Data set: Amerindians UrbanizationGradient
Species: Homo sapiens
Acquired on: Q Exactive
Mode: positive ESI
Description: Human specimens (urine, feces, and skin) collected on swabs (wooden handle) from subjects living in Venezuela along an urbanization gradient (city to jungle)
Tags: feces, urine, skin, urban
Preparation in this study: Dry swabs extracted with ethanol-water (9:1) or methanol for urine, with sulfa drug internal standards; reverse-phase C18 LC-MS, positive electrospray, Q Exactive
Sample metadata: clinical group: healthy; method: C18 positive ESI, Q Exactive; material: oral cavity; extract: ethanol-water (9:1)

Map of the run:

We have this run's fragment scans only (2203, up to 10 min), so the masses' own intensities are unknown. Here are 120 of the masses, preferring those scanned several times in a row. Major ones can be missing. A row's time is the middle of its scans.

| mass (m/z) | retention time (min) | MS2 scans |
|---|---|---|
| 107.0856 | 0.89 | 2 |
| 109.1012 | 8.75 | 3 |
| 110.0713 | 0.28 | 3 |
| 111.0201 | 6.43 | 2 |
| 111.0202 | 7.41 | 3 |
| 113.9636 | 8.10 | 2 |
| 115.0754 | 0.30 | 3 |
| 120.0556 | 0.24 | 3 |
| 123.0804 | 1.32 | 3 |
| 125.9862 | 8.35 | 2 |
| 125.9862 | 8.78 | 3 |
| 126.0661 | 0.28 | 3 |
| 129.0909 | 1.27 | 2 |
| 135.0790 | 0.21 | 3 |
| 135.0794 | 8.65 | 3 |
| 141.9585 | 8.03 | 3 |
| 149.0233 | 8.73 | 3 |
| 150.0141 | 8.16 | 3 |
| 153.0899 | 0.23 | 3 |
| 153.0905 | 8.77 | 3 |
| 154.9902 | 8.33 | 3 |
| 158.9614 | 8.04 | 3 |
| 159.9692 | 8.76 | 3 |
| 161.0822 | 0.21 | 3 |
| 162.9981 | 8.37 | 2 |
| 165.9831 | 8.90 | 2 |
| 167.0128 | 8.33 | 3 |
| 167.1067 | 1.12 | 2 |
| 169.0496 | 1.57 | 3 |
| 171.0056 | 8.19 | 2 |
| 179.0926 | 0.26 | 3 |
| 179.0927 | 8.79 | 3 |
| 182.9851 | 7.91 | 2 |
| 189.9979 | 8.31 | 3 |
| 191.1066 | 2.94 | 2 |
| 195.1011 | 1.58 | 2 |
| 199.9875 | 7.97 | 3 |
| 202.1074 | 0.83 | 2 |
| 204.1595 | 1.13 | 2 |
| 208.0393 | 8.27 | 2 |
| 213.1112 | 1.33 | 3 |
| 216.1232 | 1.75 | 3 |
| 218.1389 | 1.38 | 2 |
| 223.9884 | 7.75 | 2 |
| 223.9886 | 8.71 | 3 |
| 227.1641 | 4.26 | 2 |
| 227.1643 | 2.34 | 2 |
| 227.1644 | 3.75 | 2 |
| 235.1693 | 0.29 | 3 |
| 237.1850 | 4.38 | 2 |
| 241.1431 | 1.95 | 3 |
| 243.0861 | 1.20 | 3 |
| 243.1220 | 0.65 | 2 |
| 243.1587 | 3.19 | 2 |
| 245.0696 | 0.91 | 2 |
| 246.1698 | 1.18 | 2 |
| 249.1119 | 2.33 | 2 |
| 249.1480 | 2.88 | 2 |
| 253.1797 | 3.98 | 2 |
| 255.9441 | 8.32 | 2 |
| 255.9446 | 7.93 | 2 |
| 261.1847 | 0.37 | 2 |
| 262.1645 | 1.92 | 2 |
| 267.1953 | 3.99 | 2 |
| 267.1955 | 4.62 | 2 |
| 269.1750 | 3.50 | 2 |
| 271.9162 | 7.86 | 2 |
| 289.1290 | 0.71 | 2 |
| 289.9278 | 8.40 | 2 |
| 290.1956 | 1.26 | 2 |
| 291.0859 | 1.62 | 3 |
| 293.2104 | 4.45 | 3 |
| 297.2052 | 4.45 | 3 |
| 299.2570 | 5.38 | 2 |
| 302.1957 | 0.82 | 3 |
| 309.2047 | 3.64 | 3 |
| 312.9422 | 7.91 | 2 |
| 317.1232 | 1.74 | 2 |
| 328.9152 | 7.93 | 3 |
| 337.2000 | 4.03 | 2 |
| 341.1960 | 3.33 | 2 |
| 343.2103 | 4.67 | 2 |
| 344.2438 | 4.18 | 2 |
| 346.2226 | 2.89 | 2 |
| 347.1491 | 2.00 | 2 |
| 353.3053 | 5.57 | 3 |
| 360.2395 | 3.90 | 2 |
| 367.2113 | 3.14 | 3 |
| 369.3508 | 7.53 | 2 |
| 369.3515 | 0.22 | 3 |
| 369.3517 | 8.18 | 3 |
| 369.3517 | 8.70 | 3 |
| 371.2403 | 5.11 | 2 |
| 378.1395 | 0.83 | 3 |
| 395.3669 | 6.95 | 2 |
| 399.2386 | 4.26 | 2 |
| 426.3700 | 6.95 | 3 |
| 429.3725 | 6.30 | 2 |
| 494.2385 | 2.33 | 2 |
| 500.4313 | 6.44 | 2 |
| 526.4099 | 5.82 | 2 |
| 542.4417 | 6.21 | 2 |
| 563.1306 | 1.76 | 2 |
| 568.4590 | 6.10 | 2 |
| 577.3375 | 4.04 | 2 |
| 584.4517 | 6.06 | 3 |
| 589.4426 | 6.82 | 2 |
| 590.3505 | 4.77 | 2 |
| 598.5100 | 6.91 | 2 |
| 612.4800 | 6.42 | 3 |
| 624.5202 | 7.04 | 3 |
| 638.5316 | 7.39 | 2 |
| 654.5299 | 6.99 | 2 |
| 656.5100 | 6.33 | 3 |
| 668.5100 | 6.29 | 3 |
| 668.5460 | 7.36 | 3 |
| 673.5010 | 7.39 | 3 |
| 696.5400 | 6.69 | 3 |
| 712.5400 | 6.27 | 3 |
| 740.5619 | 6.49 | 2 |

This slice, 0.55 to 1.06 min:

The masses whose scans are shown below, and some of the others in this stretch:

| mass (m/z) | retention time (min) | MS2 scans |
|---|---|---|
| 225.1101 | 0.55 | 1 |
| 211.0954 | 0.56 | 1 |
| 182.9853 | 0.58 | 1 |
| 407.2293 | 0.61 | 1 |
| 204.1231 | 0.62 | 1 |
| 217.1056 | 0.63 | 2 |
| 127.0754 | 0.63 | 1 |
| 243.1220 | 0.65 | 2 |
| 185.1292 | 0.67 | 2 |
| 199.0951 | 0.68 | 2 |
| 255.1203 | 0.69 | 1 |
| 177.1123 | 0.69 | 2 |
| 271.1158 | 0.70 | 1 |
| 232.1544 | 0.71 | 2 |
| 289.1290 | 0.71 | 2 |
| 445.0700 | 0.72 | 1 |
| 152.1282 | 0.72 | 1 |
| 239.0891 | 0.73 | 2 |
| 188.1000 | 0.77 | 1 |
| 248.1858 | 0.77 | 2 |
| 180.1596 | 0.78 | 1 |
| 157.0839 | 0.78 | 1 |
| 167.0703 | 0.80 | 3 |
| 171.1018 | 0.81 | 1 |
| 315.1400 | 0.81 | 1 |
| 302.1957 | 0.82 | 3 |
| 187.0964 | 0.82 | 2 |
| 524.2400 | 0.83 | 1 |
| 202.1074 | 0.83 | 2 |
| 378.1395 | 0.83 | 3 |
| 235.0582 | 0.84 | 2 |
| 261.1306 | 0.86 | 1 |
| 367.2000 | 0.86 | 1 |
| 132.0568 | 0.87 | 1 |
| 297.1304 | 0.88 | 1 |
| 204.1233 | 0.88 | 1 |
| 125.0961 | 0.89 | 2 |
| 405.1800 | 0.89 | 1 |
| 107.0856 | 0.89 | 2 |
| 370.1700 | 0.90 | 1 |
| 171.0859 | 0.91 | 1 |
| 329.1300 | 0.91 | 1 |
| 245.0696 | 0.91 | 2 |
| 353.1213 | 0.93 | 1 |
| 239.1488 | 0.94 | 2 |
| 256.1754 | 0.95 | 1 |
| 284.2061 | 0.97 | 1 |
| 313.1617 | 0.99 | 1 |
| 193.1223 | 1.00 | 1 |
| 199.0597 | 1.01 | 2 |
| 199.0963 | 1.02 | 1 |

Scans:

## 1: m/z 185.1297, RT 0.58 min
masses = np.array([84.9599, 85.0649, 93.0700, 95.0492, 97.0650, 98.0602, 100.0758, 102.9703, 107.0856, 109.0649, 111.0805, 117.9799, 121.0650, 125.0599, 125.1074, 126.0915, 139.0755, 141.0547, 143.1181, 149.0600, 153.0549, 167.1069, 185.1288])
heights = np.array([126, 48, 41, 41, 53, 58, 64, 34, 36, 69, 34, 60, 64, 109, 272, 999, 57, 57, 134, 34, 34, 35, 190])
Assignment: Tentative composition C9H17N2O2+. A better scan would help confirm this.
Assigned peaks:
185.1288 = C9H17N2O2+ (precursor)
143.1181 = C7H15N2O+ (loss of C2H2O)
139.0755 = C8H11O2+ (loss of CH6N2)
126.0915 = C7H12NO+ (loss of C2H5NO)
125.0599 = C7H9O2+ (loss of C2H8N2)
121.0650 = C8H9O+
109.0649 = C7H9O+ (loss of C2H8N2O)
100.0758 = C5H10NO+ (loss of C4H7NO)
98.0602 = C5H8NO+ (loss of C4H9NO)
97.0650 = C6H9O+ (loss of C3H8N2O)
95.0492 = C6H7O+ (loss of C3H10N2O)
93.0700 = C7H9+ (loss of C2H8N2O2)
85.0649 = C5H9O+
Candidates for C9H16N2O2 [M+H]+, with the chance of each:
N-[3-(2-oxopyrrolidin-1-yl)propyl]acetamide, CC(=O)NCCCN1CCCC1=O 0.14
other 0.86

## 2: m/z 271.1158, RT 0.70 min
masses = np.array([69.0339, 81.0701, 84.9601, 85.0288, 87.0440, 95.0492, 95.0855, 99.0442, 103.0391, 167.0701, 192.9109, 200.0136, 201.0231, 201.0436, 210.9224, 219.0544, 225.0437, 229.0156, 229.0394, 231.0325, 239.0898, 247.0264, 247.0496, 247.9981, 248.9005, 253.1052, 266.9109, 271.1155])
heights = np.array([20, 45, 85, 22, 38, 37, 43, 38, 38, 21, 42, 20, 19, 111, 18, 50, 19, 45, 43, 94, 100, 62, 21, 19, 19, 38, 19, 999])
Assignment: Ion C11H20NaO6+, likely [M+Na]+ of C11H20O6; structure open.

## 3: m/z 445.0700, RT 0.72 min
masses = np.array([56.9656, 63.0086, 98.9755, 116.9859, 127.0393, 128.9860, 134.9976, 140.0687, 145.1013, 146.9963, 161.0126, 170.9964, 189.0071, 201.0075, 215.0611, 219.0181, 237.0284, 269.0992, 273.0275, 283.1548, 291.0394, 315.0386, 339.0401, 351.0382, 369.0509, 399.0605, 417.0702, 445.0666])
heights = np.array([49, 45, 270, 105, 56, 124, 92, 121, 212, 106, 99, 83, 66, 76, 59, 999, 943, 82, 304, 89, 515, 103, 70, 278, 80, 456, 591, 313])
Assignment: Likely metal adduct ion.

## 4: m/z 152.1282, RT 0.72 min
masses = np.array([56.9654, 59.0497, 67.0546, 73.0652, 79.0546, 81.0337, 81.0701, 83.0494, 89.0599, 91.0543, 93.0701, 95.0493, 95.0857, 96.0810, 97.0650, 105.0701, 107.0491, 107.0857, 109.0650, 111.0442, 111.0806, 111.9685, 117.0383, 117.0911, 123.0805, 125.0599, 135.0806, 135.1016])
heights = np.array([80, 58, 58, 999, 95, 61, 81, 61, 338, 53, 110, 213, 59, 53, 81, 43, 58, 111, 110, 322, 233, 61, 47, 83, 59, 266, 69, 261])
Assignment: Tentatively 2-(2-Ethoxyethoxy)ethanol, CCOCCOCCO (C6H14O3, [M+NH4]+). Likely class: Organooxygen compounds.
Assigned peaks:
135.1016 = C6H15O3+ (loss of NH3)
117.0911 = C6H13O2+ (loss of H2O + NH3)
89.0599 = C4H9O2+
83.0494 = C5H7O+
81.0701 = C6H9+
73.0652 = C4H9O+
67.0546 = C5H7+
59.0497 = C3H7O+
Candidates for C6H14O3 [M+NH4]+, with the chance of each:
2-(2-Ethoxyethoxy)ethanol, CCOCCOCCO 0.63
other 0.37

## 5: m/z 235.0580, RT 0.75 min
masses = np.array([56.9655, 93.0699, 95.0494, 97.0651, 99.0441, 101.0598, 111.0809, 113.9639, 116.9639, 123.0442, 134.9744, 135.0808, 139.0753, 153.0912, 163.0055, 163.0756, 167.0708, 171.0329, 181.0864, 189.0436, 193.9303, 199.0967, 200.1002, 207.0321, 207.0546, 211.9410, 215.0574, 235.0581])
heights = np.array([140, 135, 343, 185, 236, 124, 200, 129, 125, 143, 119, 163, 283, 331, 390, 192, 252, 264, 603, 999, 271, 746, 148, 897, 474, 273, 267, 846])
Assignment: Tentative composition C10H12NaO5+. A better scan would help confirm this. Some main peaks are unassigned, so the spectrum may be mixed.

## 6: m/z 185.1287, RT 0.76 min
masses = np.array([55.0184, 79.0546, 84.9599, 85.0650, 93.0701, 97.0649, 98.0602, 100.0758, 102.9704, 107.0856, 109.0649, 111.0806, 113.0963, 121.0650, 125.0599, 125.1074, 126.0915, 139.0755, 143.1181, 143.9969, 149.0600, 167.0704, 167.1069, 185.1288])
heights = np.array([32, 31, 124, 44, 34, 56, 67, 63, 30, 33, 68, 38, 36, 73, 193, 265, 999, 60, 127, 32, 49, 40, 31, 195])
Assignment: Ion C9H17N2O2+, likely [M+H]+ of C9H16N2O2; structure open.
Assigned peaks:
185.1288 = C9H17N2O2+ (precursor)
143.1181 = C7H15N2O+ (loss of C2H2O)
139.0755 = C8H11O2+ (loss of CH6N2)
126.0915 = C7H12NO+ (loss of C2H5NO)
125.0599 = C7H9O2+ (loss of C2H8N2)
121.0650 = C8H9O+
109.0649 = C7H9O+ (loss of C2H8N2O)
100.0758 = C5H10NO+ (loss of C4H7NO)
98.0602 = C5H8NO+ (loss of C4H9NO)
97.0649 = C6H9O+ (loss of C3H8N2O)
85.0650 = C5H9O+
Candidates for C9H16N2O2 [M+H]+, with the chance of each:
N-[3-(2-oxopyrrolidin-1-yl)propyl]acetamide, CC(=O)NCCCN1CCCC1=O 0.34
other 0.66

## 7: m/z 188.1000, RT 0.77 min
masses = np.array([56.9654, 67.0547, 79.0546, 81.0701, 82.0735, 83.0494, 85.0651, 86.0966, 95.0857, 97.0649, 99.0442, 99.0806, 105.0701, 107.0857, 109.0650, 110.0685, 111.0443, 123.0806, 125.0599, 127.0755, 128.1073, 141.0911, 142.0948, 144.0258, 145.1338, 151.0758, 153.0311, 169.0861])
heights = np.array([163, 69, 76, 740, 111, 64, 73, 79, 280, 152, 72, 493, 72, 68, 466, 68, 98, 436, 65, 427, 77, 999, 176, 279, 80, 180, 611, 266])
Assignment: Ion C9H15O4+, likely [M+H]+ of C9H14O4; structure open. The selected precursor is its M+1 isotope peak.

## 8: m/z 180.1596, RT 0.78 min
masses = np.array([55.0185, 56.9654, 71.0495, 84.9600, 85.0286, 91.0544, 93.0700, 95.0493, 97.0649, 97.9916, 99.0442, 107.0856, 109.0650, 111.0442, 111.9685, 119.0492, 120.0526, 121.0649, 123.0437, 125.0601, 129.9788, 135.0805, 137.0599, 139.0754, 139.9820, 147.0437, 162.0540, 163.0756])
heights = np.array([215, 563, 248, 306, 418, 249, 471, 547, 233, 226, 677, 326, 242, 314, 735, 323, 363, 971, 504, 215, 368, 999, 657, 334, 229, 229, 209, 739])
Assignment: Tentative composition C8H22NO3+. This ion alone may not settle the call. Some main peaks are unassigned, so the spectrum may be mixed.

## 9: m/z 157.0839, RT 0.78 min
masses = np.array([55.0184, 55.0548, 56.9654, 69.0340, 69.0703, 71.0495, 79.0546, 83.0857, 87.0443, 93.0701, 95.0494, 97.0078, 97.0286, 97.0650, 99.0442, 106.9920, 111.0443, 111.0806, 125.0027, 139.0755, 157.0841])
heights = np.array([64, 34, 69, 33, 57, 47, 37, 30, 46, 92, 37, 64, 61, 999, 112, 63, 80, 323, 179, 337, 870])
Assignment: Appears at about the same time as scan 4, and together they fit one molecule, C6H14O3, as [M+NH4]+ there and [M+Na]+ here. That would make the ion C6H14NaO3+.
Assigned peaks:
157.0841 = C6H14NaO3+ (precursor)
97.0650 = C6H9O+
87.0443 = C4H7O2+
71.0495 = C4H7O+
69.0703 = C5H9+
55.0184 = C3H3O+

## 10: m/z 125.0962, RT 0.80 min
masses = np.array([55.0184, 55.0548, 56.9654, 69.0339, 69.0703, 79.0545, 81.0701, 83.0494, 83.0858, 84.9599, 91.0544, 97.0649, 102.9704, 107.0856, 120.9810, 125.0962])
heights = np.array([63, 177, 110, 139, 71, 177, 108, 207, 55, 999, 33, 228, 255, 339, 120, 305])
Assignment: Ion C8H13O+, likely [M+H]+ of C8H12O; structure open.

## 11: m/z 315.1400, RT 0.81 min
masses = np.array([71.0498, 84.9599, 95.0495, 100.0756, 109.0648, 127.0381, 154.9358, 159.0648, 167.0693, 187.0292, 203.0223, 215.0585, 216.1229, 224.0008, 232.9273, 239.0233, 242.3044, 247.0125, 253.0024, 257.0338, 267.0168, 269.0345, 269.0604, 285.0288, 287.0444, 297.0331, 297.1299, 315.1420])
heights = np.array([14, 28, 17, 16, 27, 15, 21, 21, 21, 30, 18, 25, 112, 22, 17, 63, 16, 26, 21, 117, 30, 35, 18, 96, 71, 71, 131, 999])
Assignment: Losses from the precursor: H2O to 297.1299. By mass alone: 95.0495 C6H7O+, 71.0498 C4H7O+.

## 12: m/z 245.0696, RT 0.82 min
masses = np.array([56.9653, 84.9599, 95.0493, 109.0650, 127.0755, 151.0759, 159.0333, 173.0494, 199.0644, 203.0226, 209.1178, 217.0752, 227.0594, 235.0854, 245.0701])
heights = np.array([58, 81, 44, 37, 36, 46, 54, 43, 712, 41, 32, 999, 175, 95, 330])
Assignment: Likely metal adduct ion.

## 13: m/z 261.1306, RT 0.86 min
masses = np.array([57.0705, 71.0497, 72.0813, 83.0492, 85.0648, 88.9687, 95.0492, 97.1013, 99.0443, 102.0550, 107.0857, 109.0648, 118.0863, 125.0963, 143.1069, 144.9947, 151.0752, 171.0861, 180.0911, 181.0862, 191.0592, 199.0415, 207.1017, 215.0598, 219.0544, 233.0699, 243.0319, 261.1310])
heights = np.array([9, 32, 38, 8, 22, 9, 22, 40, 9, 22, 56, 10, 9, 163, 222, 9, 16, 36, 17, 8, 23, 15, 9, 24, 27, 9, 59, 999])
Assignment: Likely pentaethylene glycol, OCCOCCOCCOCCOCCO (C10H22O6, [M+Na]+). This ion alone may not settle the call.
Assigned peaks:
261.1310 = C10H22NaO6+ (precursor)
151.0752 = C9H11O2+
143.1069 = C8H15O2+
109.0648 = C7H9O+
107.0857 = C8H11+
99.0443 = C5H7O2+
97.1013 = C7H13+
95.0492 = C6H7O+
85.0648 = C5H9O+
71.0497 = C4H7O+

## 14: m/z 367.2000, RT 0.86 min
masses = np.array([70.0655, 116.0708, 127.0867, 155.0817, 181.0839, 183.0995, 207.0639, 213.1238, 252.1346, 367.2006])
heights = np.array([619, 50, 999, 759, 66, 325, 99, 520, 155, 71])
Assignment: [M+H]+ of C17H26N4O5; a weak lead is NCC(=O)N1CCCC1C(=O)N1CCCC1C(=O)N1CCCC1C(=O)O or something close to it. Likely class: Polypeptides.
Assigned peaks:
367.2006 = C17H27N4O5+ (precursor)
252.1346 = C12H18N3O3+
213.1238 = C10H17N2O3+
183.0995 = C8H13N3O2+•
155.0817 = C7H11N2O2+
127.0867 = C6H11N2O+
116.0708 = C5H10NO2+
70.0655 = C4H8N+

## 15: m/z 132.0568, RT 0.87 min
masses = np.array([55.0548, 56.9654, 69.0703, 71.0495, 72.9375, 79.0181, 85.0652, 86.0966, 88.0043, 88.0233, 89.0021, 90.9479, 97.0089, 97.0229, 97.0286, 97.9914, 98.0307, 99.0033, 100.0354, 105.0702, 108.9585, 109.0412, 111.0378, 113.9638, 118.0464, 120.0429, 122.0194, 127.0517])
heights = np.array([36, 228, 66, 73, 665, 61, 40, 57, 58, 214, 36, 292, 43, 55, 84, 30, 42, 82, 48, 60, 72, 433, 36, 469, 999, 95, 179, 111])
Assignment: By mass alone: 79.0181 C5H3O+, 71.0495 C4H7O+, 69.0703 C5H9+.

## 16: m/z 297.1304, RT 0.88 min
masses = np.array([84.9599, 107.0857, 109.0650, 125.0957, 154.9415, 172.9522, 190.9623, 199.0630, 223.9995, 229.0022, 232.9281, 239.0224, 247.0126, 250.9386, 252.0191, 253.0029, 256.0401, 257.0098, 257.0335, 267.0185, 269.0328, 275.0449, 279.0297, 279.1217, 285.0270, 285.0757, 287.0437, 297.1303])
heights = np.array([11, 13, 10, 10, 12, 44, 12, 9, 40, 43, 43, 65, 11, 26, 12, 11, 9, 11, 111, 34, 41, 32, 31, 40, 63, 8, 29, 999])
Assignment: By mass alone: 107.0857 C8H11+.

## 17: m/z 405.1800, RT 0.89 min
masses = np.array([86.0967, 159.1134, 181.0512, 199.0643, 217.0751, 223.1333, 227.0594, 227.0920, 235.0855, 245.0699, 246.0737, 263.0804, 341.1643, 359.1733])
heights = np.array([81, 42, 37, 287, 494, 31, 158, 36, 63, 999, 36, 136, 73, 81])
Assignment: Candidate ion formulas, none certain: C16H29N4O6S+ 0.18. By mass alone: 86.0967 C5H12N+.

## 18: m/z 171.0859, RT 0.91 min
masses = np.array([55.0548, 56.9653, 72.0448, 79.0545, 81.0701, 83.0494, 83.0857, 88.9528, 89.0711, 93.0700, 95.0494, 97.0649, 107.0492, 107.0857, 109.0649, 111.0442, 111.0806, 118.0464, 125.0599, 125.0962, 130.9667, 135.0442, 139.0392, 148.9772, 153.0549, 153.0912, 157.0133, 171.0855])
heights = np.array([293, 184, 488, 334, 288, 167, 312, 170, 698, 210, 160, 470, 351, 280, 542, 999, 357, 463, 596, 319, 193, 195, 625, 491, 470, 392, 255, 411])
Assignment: By mass alone: 107.0857 C8H11+, 89.0711 C3H9N2O+, 83.0857 C6H11+, 81.0701 C6H9+, 79.0545 C6H7+, 72.0448 C3H6NO+, 55.0548 C4H7+.

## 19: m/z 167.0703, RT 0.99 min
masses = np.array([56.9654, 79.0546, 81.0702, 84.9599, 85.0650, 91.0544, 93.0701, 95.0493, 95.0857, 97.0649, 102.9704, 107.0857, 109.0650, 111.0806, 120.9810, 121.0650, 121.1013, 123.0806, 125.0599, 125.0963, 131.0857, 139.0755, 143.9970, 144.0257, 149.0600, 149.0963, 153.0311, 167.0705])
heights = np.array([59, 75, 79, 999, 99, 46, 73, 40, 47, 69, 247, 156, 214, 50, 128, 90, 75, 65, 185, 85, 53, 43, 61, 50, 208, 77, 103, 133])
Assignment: Ion C9H11O3+, likely [M+H]+ of C9H10O3; structure open. Some main peaks are unassigned, so the spectrum may be mixed.

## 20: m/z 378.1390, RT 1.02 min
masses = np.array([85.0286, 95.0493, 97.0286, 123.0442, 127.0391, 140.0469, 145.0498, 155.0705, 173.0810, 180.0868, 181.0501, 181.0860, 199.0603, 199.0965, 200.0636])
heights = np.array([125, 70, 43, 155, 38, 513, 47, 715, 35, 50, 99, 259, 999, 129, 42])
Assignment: [M+NH4]+ of C15H20O10: Glucosyringic acid, COc1cc(C(=O)O)cc(OC)c1OC1OC(CO)C(O)C(O)C1O, or an isomer much like it. Likely class: Tannins.
Assigned peaks:
199.0965 = C10H15O4+
199.0603 = C9H11O5+
181.0860 = C10H13O3+
181.0501 = C9H9O4+
180.0868 = C6H14NO5+
155.0705 = C8H11O3+
145.0498 = C6H9O4+
140.0469 = C7H8O3+•
123.0442 = C7H7O2+
97.0286 = C5H5O2+
95.0493 = C6H7O+
85.0286 = C4H5O2+
Candidates for C15H20O10 [M+NH4]+, with the chance of each:
Glucosyringic acid, COc1cc(C(=O)O)cc(OC)c1OC1OC(CO)C(O)C(O)C1O 0.40
Benzoic acid + 1O, 2MeO, O-Hex, COc1cc(C(=O)OC2OC(CO)C(O)C(O)C2O)cc(OC)c1O 0.12
other 0.48

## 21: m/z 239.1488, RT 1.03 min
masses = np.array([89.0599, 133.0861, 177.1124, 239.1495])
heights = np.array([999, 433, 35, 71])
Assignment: Elutes with scan 13, and together they fit one molecule, C10H22O6, as [M+Na]+ there and [M+H]+ here. Likely pentaethylene glycol, OCCOCCOCCOCCOCCO (C10H22O6, [M+H]+). Likely class: Organooxygen compounds.
Assigned peaks:
239.1495 = C10H23O6+ (precursor)
89.0599 = C4H9O2+ from *CCOCCO
Candidates for C10H22O6 [M+H]+, with the chance of each:
pentaethylene glycol, OCCOCCOCCOCCOCCO 0.88
other 0.12

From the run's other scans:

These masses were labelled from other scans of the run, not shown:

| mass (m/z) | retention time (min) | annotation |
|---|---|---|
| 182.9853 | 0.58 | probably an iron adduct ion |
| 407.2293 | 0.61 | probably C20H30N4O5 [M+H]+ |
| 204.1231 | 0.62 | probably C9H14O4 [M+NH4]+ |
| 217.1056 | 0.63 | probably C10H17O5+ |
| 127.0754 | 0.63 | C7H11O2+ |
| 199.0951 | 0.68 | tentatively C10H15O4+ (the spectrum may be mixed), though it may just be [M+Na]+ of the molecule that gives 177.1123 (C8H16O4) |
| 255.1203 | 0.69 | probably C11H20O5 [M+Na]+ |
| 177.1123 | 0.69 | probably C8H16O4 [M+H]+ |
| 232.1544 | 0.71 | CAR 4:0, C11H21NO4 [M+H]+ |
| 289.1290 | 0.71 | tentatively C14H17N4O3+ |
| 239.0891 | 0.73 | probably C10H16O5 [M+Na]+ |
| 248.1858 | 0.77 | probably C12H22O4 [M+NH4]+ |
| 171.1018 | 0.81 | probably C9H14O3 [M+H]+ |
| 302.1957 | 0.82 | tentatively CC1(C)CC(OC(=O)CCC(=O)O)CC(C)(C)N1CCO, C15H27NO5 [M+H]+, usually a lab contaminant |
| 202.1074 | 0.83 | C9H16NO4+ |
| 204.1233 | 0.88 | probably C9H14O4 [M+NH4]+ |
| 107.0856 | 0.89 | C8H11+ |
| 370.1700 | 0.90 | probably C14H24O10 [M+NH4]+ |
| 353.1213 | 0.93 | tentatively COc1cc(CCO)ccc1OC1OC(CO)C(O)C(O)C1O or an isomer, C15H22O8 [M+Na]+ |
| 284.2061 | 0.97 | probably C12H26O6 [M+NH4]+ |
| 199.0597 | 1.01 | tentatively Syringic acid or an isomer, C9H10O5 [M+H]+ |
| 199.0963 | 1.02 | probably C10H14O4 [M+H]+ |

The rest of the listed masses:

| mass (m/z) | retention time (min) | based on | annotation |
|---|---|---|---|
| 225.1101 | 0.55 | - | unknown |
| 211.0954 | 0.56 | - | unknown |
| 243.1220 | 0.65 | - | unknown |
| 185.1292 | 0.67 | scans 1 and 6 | probably C9H16N2O2 [M+H]+ |
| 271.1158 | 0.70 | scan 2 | probably C11H20O6 [M+Na]+ |
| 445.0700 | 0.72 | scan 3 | probably a metal adduct ion |
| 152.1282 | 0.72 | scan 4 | tentatively 2-(2-Ethoxyethoxy)ethanol, C6H14O3 [M+NH4]+, usually a lab contaminant |
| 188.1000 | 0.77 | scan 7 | perhaps an isotope peak of C9H15O4+ |
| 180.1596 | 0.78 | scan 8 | tentatively C8H22NO3+ (the spectrum may be mixed) |
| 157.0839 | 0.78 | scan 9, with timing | probably [M+Na]+ of the molecule that gives 152.1282 (tentatively 2-(2-Ethoxyethoxy)ethanol), usually a lab contaminant |
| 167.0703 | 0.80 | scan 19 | probably C9H10O3 [M+H]+ (the spectrum may be mixed) |
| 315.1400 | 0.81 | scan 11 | unknown |
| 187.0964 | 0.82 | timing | probably [M+H]+ of the molecule that gives 204.1233 (C9H14O4) |
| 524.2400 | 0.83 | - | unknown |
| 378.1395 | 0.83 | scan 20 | Glucosyringic acid or an isomer, C15H20O10 [M+NH4]+ |
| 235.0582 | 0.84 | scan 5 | tentatively C10H12NaO5+ (the spectrum may be mixed) |
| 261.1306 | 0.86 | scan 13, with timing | probably [M+Na]+ of the molecule that gives 239.1488 (likely pentaethylene glycol), usually a lab contaminant |
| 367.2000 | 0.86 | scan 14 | tentatively NCC(=O)N1CCCC1C(=O)N1CCCC1C(=O)N1CCCC1C(=O)O or an isomer, C17H26N4O5 [M+H]+ |
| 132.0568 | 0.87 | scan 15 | unknown |
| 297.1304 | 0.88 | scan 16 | unknown |
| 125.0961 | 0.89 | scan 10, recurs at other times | probably C8H12O [M+H]+ (perhaps background, or a peak's tail) |
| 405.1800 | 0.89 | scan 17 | unknown |
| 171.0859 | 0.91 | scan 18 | unknown |
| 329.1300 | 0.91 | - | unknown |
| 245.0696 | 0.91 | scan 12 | probably a metal adduct ion |
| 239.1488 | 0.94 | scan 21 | likely pentaethylene glycol, C10H22O6 [M+H]+, usually a lab contaminant |
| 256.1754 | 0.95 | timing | probably [M+NH4]+ of the molecule that gives 239.1488 (likely pentaethylene glycol), usually a lab contaminant |
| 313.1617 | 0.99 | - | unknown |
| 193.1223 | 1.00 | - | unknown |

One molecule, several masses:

- At 0.72 min, 2 masses probably come from one molecule, tentatively 2-(2-Ethoxyethoxy)ethanol (C6H14O3), usually a lab contaminant: 152.1282 [M+NH4]+ and 157.0839 [M+Na]+.
- At 0.88 min, 2 masses probably come from one molecule, C9H14O4: 204.1233 [M+NH4]+ and 187.0964 [M+H]+.
- At 0.94 min, 3 masses probably come from one molecule, likely pentaethylene glycol (C10H22O6), usually a lab contaminant: 239.1488 [M+H]+, 261.1306 [M+Na]+ and 256.1754 [M+NH4]+.